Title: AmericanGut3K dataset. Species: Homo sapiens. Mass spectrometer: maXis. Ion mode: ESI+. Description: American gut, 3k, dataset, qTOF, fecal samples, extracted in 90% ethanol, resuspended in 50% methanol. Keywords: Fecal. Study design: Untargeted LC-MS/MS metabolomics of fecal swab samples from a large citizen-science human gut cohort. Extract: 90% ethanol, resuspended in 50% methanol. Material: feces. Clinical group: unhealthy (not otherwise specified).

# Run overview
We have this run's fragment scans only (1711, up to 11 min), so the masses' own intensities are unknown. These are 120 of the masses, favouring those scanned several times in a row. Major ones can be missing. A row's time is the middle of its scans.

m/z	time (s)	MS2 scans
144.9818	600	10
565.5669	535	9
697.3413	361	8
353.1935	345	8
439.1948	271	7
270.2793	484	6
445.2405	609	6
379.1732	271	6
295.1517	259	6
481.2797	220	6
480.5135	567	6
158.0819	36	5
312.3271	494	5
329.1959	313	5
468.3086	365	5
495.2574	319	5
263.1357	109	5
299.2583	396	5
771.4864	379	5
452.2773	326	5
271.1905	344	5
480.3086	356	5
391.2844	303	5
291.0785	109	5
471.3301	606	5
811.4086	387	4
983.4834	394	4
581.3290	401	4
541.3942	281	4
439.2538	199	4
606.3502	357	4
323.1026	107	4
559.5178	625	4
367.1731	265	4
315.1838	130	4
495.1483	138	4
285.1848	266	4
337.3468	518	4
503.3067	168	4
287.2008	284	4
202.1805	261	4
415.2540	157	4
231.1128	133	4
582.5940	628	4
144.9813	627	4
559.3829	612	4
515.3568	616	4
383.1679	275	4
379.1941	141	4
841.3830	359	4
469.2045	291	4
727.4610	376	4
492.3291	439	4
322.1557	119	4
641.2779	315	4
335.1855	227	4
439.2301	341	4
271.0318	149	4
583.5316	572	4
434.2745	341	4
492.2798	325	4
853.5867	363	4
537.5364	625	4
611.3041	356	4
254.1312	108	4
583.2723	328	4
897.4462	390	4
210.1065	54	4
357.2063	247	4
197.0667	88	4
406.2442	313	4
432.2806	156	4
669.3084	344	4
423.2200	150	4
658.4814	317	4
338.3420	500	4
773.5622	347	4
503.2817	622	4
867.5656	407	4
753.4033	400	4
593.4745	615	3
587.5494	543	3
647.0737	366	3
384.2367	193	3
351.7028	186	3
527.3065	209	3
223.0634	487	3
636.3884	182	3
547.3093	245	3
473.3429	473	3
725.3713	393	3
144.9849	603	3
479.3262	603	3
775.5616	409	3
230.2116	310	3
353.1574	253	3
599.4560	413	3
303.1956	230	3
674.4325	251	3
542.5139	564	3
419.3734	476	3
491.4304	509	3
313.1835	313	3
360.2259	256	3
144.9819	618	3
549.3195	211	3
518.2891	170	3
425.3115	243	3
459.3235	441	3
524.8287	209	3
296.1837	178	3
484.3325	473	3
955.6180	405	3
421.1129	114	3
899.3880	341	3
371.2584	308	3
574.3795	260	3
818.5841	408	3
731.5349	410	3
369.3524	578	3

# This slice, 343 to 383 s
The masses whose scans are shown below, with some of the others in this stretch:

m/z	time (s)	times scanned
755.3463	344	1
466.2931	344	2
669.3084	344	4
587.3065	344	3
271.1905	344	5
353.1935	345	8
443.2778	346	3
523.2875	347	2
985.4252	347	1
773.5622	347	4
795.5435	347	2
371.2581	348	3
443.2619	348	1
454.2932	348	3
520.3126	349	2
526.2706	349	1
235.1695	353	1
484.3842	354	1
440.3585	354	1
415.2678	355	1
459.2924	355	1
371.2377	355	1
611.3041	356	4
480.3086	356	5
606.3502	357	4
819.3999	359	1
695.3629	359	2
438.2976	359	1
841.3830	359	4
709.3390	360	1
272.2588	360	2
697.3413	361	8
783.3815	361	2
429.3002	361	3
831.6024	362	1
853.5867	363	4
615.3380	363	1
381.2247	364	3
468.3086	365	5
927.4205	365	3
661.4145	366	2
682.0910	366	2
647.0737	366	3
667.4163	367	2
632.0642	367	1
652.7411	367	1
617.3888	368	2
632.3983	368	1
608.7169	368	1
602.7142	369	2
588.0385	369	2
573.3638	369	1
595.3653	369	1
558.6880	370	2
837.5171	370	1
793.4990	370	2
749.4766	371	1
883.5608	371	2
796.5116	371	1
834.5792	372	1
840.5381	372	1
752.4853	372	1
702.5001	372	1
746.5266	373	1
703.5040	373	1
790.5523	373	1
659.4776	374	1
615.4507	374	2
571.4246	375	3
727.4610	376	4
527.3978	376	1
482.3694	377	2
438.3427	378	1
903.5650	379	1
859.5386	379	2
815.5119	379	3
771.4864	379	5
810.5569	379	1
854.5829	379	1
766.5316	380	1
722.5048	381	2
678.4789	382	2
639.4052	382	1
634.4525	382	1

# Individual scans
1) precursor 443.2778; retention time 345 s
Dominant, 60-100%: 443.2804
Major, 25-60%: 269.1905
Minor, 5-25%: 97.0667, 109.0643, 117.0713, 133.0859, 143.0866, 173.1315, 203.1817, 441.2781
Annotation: Best ion formula, uncertain: C27H39O5+. Estimated probability 0.71.
Chance of each structure for C27H38O5 [M+H]+:
- CCOC(=O)C=CC(C)C1CCC2C3CC(OC=O)C4=CC(=O)CCC4(C)C3CCC12C 15%
- COC(=O)C=CC(C)C1=CCC2C3CC=C4CC(O)CC(OC(C)=O)C4(C)C3CCC12C 5%
- CC1COC2(OC3CC4C5CCC6CC7OC7CC6(C)C5CC(=O)C4(C)C3C2C)C(=O)C1 4%
- CCOC(=O)C=CCC1CCC2C3CC(OC(C)=O)C4=CC(=O)CCC4(C)C3CCC12C 3%
- not listed 73%
Peak formulas, by exact mass:
- 269.1905: C19H25O+
- 173.1315: C13H17+
- 109.0643: C7H9O+

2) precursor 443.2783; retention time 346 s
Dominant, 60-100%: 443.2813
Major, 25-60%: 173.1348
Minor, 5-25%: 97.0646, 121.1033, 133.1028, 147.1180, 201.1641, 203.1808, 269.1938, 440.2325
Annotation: Best ion formula, uncertain: C27H39O5+.

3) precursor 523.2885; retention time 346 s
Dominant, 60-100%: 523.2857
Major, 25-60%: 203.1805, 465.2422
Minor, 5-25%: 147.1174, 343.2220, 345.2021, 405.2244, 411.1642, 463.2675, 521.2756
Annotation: Best ion formula, uncertain: C28H43O9+. This scan alone may not settle the call.

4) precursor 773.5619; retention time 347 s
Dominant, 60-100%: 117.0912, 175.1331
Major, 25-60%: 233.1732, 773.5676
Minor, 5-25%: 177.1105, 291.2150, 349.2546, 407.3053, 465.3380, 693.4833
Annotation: Best ion formula, uncertain: C39H81O14+. Estimated probability 0.59.
Chance of each structure for C39H80O14 [M+H]+:
- CC(O)COC(C)COC(C)COC(C)COC(C)COC(C)COC(C)COC(C)COC(C)COC(C)COC(C)COC(C)COC(C)CO 32%
- not listed 68%
Peak formulas, by exact mass:
- 773.5676: C39H81O14+ (precursor)
- 291.2150: C15H31O5+
- 233.1732: C12H25O4+
- 175.1331: C9H19O3+
- 117.0912: C6H13O2+

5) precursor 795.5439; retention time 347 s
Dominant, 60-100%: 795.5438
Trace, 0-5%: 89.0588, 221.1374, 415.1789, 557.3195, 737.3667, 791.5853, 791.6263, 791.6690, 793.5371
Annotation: Best ion formula, uncertain: C39H80NaO14+. This ion alone may not settle the call.

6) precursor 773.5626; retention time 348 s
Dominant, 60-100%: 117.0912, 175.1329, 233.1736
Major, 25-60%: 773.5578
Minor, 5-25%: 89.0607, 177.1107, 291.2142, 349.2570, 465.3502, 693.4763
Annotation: [M+H]+ of C39H80O14, probably CC(O)COC(C)COC(C)COC(C)COC(C)COC(C)COC(C)COC(C)COC(C)COC(C)COC(C)COC(C)COC(C)CO. Estimated probability 0.71. Class: Organooxygen compounds.
Chance of each structure for C39H80O14 [M+H]+:
- CC(O)COC(C)COC(C)COC(C)COC(C)COC(C)COC(C)COC(C)COC(C)COC(C)COC(C)COC(C)COC(C)CO 71%
- not listed 29%
Peak formulas, by exact mass:
- 773.5578: C39H81O14+ (precursor)
- 693.4763: C36H69O12+
- 349.2570: C18H37O6+
- 291.2142: C15H31O5+
- 233.1736: C12H25O4+
- 177.1107: C8H17O4+
- 175.1329: C9H19O3+
- 117.0912: C6H13O2+

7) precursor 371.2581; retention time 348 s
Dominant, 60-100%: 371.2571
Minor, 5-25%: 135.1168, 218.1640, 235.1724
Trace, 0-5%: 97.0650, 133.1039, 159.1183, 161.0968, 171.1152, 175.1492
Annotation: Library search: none. No confident formula. Low-mass fragments fit 135.1168 C10H15+, 97.0650 C6H9O+.

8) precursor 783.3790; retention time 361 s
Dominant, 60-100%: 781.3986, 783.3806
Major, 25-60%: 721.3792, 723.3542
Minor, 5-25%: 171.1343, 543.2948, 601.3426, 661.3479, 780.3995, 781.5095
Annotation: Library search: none. No confident formula. Precursor loses C2H4O2 to 723.3542.

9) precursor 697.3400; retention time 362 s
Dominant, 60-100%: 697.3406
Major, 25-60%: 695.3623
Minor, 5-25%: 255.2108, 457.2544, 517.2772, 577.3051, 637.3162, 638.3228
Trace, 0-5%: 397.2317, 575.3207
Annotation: Best ion formula, uncertain: C33H54NaO14+. This scan alone may not settle the call. Estimated probability 0.80.
Peak formulas, by exact mass:
- 697.3406: C33H54NaO14+ (precursor)
- 638.3228: C31H51NaO12+•
- 637.3162: C31H50NaO12+ (loss of C2H4O2)
- 517.2772: C27H42NaO8+
- 457.2544: C25H38NaO6+
- 397.2317: C23H34NaO4+
- 255.2108: C19H27+

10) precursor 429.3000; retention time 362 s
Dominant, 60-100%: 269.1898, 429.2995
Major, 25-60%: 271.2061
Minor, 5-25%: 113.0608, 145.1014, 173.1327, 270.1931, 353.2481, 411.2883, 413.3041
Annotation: Best ion formula, uncertain: C27H41O4+. Estimated probability 0.77. Class: Steroids and steroid derivatives.
Peak formulas, by exact mass:
- 429.2995: C27H41O4+ (precursor)
- 411.2883: C27H39O3+ (loss of H2O)
- 353.2481: C24H33O2+ (loss of C3H8O2)
- 271.2061: C19H27O+
- 269.1898: C19H25O+
- 173.1327: C13H17+
- 145.1014: C11H13+

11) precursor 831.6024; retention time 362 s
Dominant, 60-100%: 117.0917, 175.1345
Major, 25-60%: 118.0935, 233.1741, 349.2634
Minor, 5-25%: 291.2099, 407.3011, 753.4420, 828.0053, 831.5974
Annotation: The ion is C42H87O15+. This scan alone may not settle the call.

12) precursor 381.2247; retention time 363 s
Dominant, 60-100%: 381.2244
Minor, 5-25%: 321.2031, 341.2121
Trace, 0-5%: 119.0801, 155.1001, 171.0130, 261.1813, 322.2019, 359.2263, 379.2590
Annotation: Best ion formula, uncertain: C19H34NaO6+.

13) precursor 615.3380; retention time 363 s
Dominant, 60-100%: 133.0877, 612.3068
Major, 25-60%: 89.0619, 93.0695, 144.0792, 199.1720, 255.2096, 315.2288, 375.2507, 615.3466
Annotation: Best ion formula, uncertain: C31H51O12+. This scan alone may not settle the call.

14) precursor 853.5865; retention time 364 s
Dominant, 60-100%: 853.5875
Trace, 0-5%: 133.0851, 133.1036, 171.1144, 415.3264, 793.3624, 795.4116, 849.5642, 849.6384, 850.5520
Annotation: Best ion formula, uncertain: C42H86NaO15+. This ion alone may not settle the call.

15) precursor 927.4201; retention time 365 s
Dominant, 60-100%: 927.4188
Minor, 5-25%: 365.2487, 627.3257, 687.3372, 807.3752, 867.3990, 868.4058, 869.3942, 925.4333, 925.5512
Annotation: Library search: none. No confident formula. Precursor loses C2H4O2 to 867.3990.

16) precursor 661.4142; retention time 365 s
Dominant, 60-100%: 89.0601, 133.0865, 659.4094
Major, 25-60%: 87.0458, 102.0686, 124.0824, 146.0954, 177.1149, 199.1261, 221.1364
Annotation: Best ion formula, uncertain: C32H62NaO12+. This ion alone may not settle the call.

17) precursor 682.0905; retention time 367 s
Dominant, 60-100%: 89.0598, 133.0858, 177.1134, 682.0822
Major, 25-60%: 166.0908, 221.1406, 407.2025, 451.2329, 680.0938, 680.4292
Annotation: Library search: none. No confident formula. Low-mass fragments fit 89.0598 C4H9O2+.

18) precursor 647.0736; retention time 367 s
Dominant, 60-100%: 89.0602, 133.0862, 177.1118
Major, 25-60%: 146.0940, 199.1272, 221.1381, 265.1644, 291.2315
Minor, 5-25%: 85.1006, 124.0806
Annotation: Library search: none. No confident formula. Low-mass fragments fit 89.0602 C4H9O2+, 85.1006 C6H13+.

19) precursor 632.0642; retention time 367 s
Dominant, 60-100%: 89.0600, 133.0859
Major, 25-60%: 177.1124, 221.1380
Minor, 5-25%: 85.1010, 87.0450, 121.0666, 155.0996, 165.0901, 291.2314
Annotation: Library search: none. No confident formula. Low-mass fragments fit 89.0600 C4H9O2+, 85.1010 C6H13+.

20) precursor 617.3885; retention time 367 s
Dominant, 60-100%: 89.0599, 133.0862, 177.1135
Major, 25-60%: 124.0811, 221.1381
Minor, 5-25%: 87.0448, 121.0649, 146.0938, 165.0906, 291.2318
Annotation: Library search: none. No confident formula. Low-mass fragments fit 121.0649 C8H9O+, 89.0599 C4H9O2+, 87.0448 C4H7O2+.

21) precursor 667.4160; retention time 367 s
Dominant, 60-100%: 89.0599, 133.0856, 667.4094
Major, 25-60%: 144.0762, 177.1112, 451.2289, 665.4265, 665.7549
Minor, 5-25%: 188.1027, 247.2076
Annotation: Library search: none. No confident formula. Low-mass fragments fit 89.0599 C4H9O2+.

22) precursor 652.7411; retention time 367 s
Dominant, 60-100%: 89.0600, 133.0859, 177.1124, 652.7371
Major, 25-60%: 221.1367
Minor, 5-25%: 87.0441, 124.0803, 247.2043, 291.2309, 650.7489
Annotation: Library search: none. No confident formula. Low-mass fragments fit 89.0600 C4H9O2+, 87.0441 C4H7O2+.

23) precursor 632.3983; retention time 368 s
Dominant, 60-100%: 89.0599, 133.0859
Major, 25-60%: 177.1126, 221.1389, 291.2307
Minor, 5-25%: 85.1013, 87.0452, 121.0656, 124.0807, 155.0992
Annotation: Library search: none. No confident formula. Low-mass fragments fit 89.0599 C4H9O2+, 85.1013 C6H13+.

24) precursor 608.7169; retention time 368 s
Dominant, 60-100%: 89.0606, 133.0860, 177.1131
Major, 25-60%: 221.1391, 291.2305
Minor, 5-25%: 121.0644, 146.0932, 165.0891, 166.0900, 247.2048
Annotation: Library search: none. No confident formula. Low-mass fragments fit 89.0606 C4H9O2+.

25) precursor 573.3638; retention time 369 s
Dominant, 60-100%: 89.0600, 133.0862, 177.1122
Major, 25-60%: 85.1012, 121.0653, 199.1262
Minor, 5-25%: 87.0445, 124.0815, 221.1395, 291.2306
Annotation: Ion C30H53O10+, likely [M+H]+ of C30H52O10; structure open. Estimated probability 0.85.
Peak formulas, by exact mass:
- 291.2306: C19H31O2+
- 177.1122: C8H17O4+
- 121.0653: C8H9O+
- 89.0600: C4H9O2+
- 87.0445: C4H7O2+
- 85.1012: C6H13+

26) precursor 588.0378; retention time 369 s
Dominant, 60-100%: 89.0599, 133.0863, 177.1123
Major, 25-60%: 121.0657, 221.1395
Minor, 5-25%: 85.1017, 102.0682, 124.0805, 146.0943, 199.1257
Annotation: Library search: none. No confident formula. Low-mass fragments fit 89.0599 C4H9O2+, 85.1017 C6H13+.

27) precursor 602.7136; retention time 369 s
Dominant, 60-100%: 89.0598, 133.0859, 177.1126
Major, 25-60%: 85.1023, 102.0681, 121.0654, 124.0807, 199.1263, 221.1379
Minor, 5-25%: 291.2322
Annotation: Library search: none. No confident formula. Low-mass fragments fit 121.0654 C8H9O+, 89.0598 C4H9O2+.

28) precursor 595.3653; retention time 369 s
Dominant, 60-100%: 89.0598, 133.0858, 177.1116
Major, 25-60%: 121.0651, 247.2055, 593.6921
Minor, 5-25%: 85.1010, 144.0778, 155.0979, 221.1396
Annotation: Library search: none. No confident formula. Low-mass fragments fit 121.0651 C8H9O+, 89.0598 C4H9O2+, 85.1010 C6H13+.

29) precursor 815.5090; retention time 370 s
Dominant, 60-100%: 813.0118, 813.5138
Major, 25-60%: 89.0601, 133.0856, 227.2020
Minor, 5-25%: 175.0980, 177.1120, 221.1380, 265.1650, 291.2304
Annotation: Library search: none. No confident formula. Low-mass fragments fit 89.0601 C4H9O2+.

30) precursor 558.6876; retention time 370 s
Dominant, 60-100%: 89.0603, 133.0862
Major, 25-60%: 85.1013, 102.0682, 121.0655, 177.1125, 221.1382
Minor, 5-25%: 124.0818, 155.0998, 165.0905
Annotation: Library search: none. No confident formula. Low-mass fragments fit 121.0655 C8H9O+, 89.0603 C4H9O2+, 85.1013 C6H13+.

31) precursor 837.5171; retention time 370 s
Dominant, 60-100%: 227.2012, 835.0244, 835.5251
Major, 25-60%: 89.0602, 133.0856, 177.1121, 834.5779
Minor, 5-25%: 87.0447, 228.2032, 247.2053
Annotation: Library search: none. No confident formula. Low-mass fragments fit 89.0602 C4H9O2+, 87.0447 C4H7O2+.

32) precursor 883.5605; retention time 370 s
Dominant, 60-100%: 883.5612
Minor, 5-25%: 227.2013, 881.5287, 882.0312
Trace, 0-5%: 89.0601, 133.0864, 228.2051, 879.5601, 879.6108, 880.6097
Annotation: Best ion formula, uncertain: C42H84NaO17+.

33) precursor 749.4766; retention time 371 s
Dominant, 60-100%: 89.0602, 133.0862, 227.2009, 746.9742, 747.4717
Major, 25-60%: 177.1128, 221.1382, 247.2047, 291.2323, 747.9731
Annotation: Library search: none. No confident formula. Low-mass fragments fit 89.0602 C4H9O2+.

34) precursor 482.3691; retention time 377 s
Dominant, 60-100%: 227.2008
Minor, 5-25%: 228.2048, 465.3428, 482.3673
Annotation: Likely CCCCCCCCCCCC(=O)OCCOCCOCCOCCOCCOCCO or a close isomer (C24H48O8, [M+NH4]+). Estimated probability 0.77.
Peak formulas, by exact mass:
- 482.3673: C24H52NO8+ (precursor)
- 465.3428: C24H49O8+ (loss of NH3)
- 227.2008: C14H27O2+

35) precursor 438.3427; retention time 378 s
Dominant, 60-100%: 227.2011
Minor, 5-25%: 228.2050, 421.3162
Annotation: Likely CCCCCCCCCCCC(=O)OCCOCCOCCOCCOCCO or a close isomer (C22H44O7, [M+NH4]+). Estimated probability 0.75.
Peak formulas, by exact mass:
- 421.3162: C22H45O7+ (loss of NH3)
- 227.2011: C14H27O2+

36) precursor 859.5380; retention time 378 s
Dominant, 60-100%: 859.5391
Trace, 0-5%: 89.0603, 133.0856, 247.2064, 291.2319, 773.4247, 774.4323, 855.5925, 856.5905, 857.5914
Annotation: Best ion formula, uncertain: C43H80NaO15+. Estimated probability 0.75.
Peak formulas, by exact mass:
- 859.5391: C43H80NaO15+ (precursor)
- 774.4323: C37H67NaO15+•
- 773.4247: C37H66NaO15+ (loss of C6H14)
- 291.2319: C19H31O2+
- 247.2064: C17H27O+
- 89.0603: C4H9O2+

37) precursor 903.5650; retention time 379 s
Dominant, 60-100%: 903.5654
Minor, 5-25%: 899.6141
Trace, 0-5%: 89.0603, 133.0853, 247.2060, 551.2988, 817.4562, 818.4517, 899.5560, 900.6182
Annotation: Best ion formula, uncertain: C45H84NaO16+. This ion alone may not settle the call.

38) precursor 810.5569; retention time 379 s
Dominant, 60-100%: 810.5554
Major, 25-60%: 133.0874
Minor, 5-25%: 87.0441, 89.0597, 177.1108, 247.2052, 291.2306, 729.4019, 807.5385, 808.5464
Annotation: Best ion formula, uncertain: C41H80NO14+. This scan alone may not settle the call. Estimated probability 0.74.
Peak formulas, by exact mass:
- 810.5554: C41H80NO14+ (precursor)
- 291.2306: C19H31O2+
- 247.2052: C17H27O+
- 177.1108: C8H17O4+
- 89.0597: C4H9O2+
- 87.0441: C4H7O2+

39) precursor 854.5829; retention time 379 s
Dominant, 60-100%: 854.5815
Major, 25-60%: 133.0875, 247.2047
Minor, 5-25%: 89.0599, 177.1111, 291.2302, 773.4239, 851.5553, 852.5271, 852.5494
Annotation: Best ion formula, uncertain: C43H84NO15+. Estimated probability 0.79.
Peak formulas, by exact mass:
- 854.5815: C43H84NO15+ (precursor)
- 291.2302: C19H31O2+
- 247.2047: C17H27O+
- 177.1111: C8H17O4+
- 89.0599: C4H9O2+

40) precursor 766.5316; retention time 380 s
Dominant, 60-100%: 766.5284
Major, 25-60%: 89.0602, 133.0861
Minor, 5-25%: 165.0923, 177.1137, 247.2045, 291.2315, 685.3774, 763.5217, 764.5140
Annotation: Best ion formula, uncertain: C39H76NO13+. Estimated probability 0.59.
Peak formulas, by exact mass:
- 766.5284: C39H76NO13+ (precursor)
- 291.2315: C19H31O2+
- 247.2045: C17H27O+
- 177.1137: C11H15NO+•
- 89.0602: C4H9O2+

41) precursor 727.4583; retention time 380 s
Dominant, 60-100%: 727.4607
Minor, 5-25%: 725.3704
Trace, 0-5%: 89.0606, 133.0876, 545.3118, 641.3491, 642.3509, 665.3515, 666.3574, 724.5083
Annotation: The ion is C37H68NaO12+. This ion alone may not settle the call.

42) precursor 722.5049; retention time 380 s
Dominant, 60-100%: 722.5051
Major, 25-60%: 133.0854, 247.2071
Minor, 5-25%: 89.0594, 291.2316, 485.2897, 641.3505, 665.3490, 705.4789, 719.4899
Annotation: Tentatively CCCCCCCCCc1ccc(OCCOCCOCCOCCOCCOCCOCCOCCOCCOCCOCCO)cc1 (C37H68O12, [M+NH4]+).

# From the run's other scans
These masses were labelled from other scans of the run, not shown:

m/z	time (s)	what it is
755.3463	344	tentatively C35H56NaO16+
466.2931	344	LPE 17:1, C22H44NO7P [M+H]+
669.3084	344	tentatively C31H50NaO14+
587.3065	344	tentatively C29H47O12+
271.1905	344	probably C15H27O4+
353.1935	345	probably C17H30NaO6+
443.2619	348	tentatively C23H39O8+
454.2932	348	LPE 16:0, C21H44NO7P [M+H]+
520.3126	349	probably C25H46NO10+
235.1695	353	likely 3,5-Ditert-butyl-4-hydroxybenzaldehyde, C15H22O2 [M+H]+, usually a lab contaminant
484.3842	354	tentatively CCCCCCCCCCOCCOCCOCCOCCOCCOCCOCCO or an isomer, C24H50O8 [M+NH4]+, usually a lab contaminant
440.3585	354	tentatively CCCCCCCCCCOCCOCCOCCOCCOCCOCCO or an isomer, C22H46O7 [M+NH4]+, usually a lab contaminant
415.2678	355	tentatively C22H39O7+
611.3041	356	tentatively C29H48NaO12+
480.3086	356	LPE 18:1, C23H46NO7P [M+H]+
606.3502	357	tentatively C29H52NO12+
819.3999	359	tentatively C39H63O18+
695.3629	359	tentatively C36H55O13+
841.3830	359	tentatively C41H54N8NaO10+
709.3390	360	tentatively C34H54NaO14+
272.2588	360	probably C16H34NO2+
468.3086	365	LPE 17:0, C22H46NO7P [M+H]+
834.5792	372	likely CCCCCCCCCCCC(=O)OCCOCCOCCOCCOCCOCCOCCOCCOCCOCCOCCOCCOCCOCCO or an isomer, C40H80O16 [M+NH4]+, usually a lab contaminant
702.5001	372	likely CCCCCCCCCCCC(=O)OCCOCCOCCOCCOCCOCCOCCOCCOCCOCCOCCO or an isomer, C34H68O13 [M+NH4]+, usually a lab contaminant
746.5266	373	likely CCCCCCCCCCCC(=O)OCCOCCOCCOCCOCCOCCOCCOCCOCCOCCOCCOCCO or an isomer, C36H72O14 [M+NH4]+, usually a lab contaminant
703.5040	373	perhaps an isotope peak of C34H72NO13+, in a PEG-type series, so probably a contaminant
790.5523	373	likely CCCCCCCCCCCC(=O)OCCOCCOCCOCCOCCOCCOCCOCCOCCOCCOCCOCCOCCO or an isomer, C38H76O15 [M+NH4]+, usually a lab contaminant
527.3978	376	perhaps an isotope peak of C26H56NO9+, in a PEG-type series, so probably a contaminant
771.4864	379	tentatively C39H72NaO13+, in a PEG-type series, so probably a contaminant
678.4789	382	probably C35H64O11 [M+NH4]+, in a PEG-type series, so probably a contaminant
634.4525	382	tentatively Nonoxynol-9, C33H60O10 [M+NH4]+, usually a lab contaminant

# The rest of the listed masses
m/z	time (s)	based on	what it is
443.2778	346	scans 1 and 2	tentatively C27H39O5+
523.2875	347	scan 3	tentatively C28H43O9+
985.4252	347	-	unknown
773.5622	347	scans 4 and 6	likely CC(O)COC(C)COC(C)COC(C)COC(C)COC(C)COC(C)COC(C)COC(C)COC(C)COC(C)COC(C)COC(C)CO, C39H80O14 [M+H]+, usually a lab contaminant
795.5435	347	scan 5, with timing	probably [M+Na]+ of the molecule that gives 773.5622 (C39H80O14), usually a lab contaminant
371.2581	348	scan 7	unknown
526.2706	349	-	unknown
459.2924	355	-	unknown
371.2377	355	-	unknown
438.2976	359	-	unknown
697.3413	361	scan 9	tentatively C33H54NaO14+
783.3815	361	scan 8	unknown
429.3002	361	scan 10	tentatively C27H41O4+
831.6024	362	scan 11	probably C42H87O15+
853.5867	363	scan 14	tentatively C42H86NaO15+
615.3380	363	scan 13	tentatively C31H51O12+
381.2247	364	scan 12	tentatively C19H34NaO6+
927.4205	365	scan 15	unknown
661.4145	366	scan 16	tentatively C32H62NaO12+
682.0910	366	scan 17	unknown
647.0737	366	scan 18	unknown
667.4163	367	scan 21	unknown
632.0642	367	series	likely a PEG-type polymer or detergent, one of a series with steps of C2H4O
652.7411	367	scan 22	unknown
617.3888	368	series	likely a PEG-type polymer or detergent, one of a series with steps of C2H4O
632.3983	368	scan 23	unknown
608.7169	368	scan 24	unknown
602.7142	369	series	likely a PEG-type polymer or detergent, one of a series with steps of C2H4O
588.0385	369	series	likely a PEG-type polymer or detergent, one of a series with steps of C2H4O
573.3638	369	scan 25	probably C30H52O10 [M+H]+, in a PEG-type series, so probably a contaminant
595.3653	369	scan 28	unknown
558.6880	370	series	likely a PEG-type polymer or detergent, one of a series with steps of C2H4O
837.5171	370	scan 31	unknown
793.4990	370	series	likely a PEG-type polymer or detergent, one of a series with steps of C2H4O
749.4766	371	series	likely a PEG-type polymer or detergent, one of a series with steps of C2H4O
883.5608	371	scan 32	tentatively C42H84NaO17+
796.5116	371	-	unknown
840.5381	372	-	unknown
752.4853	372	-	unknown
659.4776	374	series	likely a PEG-type polymer or detergent, one of a series with steps of C2H4O
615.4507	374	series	likely a PEG-type polymer or detergent, one of a series with steps of C2H4O
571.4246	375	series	likely a PEG-type polymer or detergent, one of a series with steps of C2H4O
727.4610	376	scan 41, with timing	probably [M+Na]+ of the molecule that gives 722.5048 (C37H68O12), usually a lab contaminant
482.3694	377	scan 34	likely CCCCCCCCCCCC(=O)OCCOCCOCCOCCOCCOCCO or an isomer, C24H48O8 [M+NH4]+, usually a lab contaminant
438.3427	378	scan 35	likely CCCCCCCCCCCC(=O)OCCOCCOCCOCCOCCO or an isomer, C22H44O7 [M+NH4]+, usually a lab contaminant
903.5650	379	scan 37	tentatively C45H84NaO16+, in a PEG-type series, so probably a contaminant
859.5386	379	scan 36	tentatively C43H80NaO15+, in a PEG-type series, so probably a contaminant
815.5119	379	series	likely a PEG-type polymer or detergent, one of a series with steps of C2H4O
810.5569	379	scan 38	tentatively C41H80NO14+, in a PEG-type series, so probably a contaminant
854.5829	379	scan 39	tentatively C43H84NO15+, in a PEG-type series, so probably a contaminant
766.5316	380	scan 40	tentatively C39H76NO13+, in a PEG-type series, so probably a contaminant
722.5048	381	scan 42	tentatively CCCCCCCCCc1ccc(OCCOCCOCCOCCOCCOCCOCCOCCOCCOCCOCCO)cc1, C37H68O12 [M+NH4]+, usually a lab contaminant
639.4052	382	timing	probably [M+Na]+ of the molecule that gives 634.4525 (tentatively Nonoxynol-9), usually a lab contaminant

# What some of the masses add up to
- At 347 s, 2 masses probably come from one molecule, likely CC(O)COC(C)COC(C)COC(C)COC(C)COC(C)COC(C)COC(C)COC(C)COC(C)COC(C)COC(C)COC(C)CO (C39H80O14), usually a lab contaminant: 773.5622 [M+H]+ and 795.5435 [M+Na]+.
- At 381 s, 2 masses probably come from one molecule, tentatively CCCCCCCCCc1ccc(OCCOCCOCCOCCOCCOCCOCCOCCOCCOCCOCCO)cc1 (C37H68O12), usually a lab contaminant: 722.5048 [M+NH4]+ and 727.4610 [M+Na]+.
- At 382 s, 2 masses probably come from one molecule, tentatively Nonoxynol-9 (C33H60O10), usually a lab contaminant: 634.4525 [M+NH4]+ and 639.4052 [M+Na]+.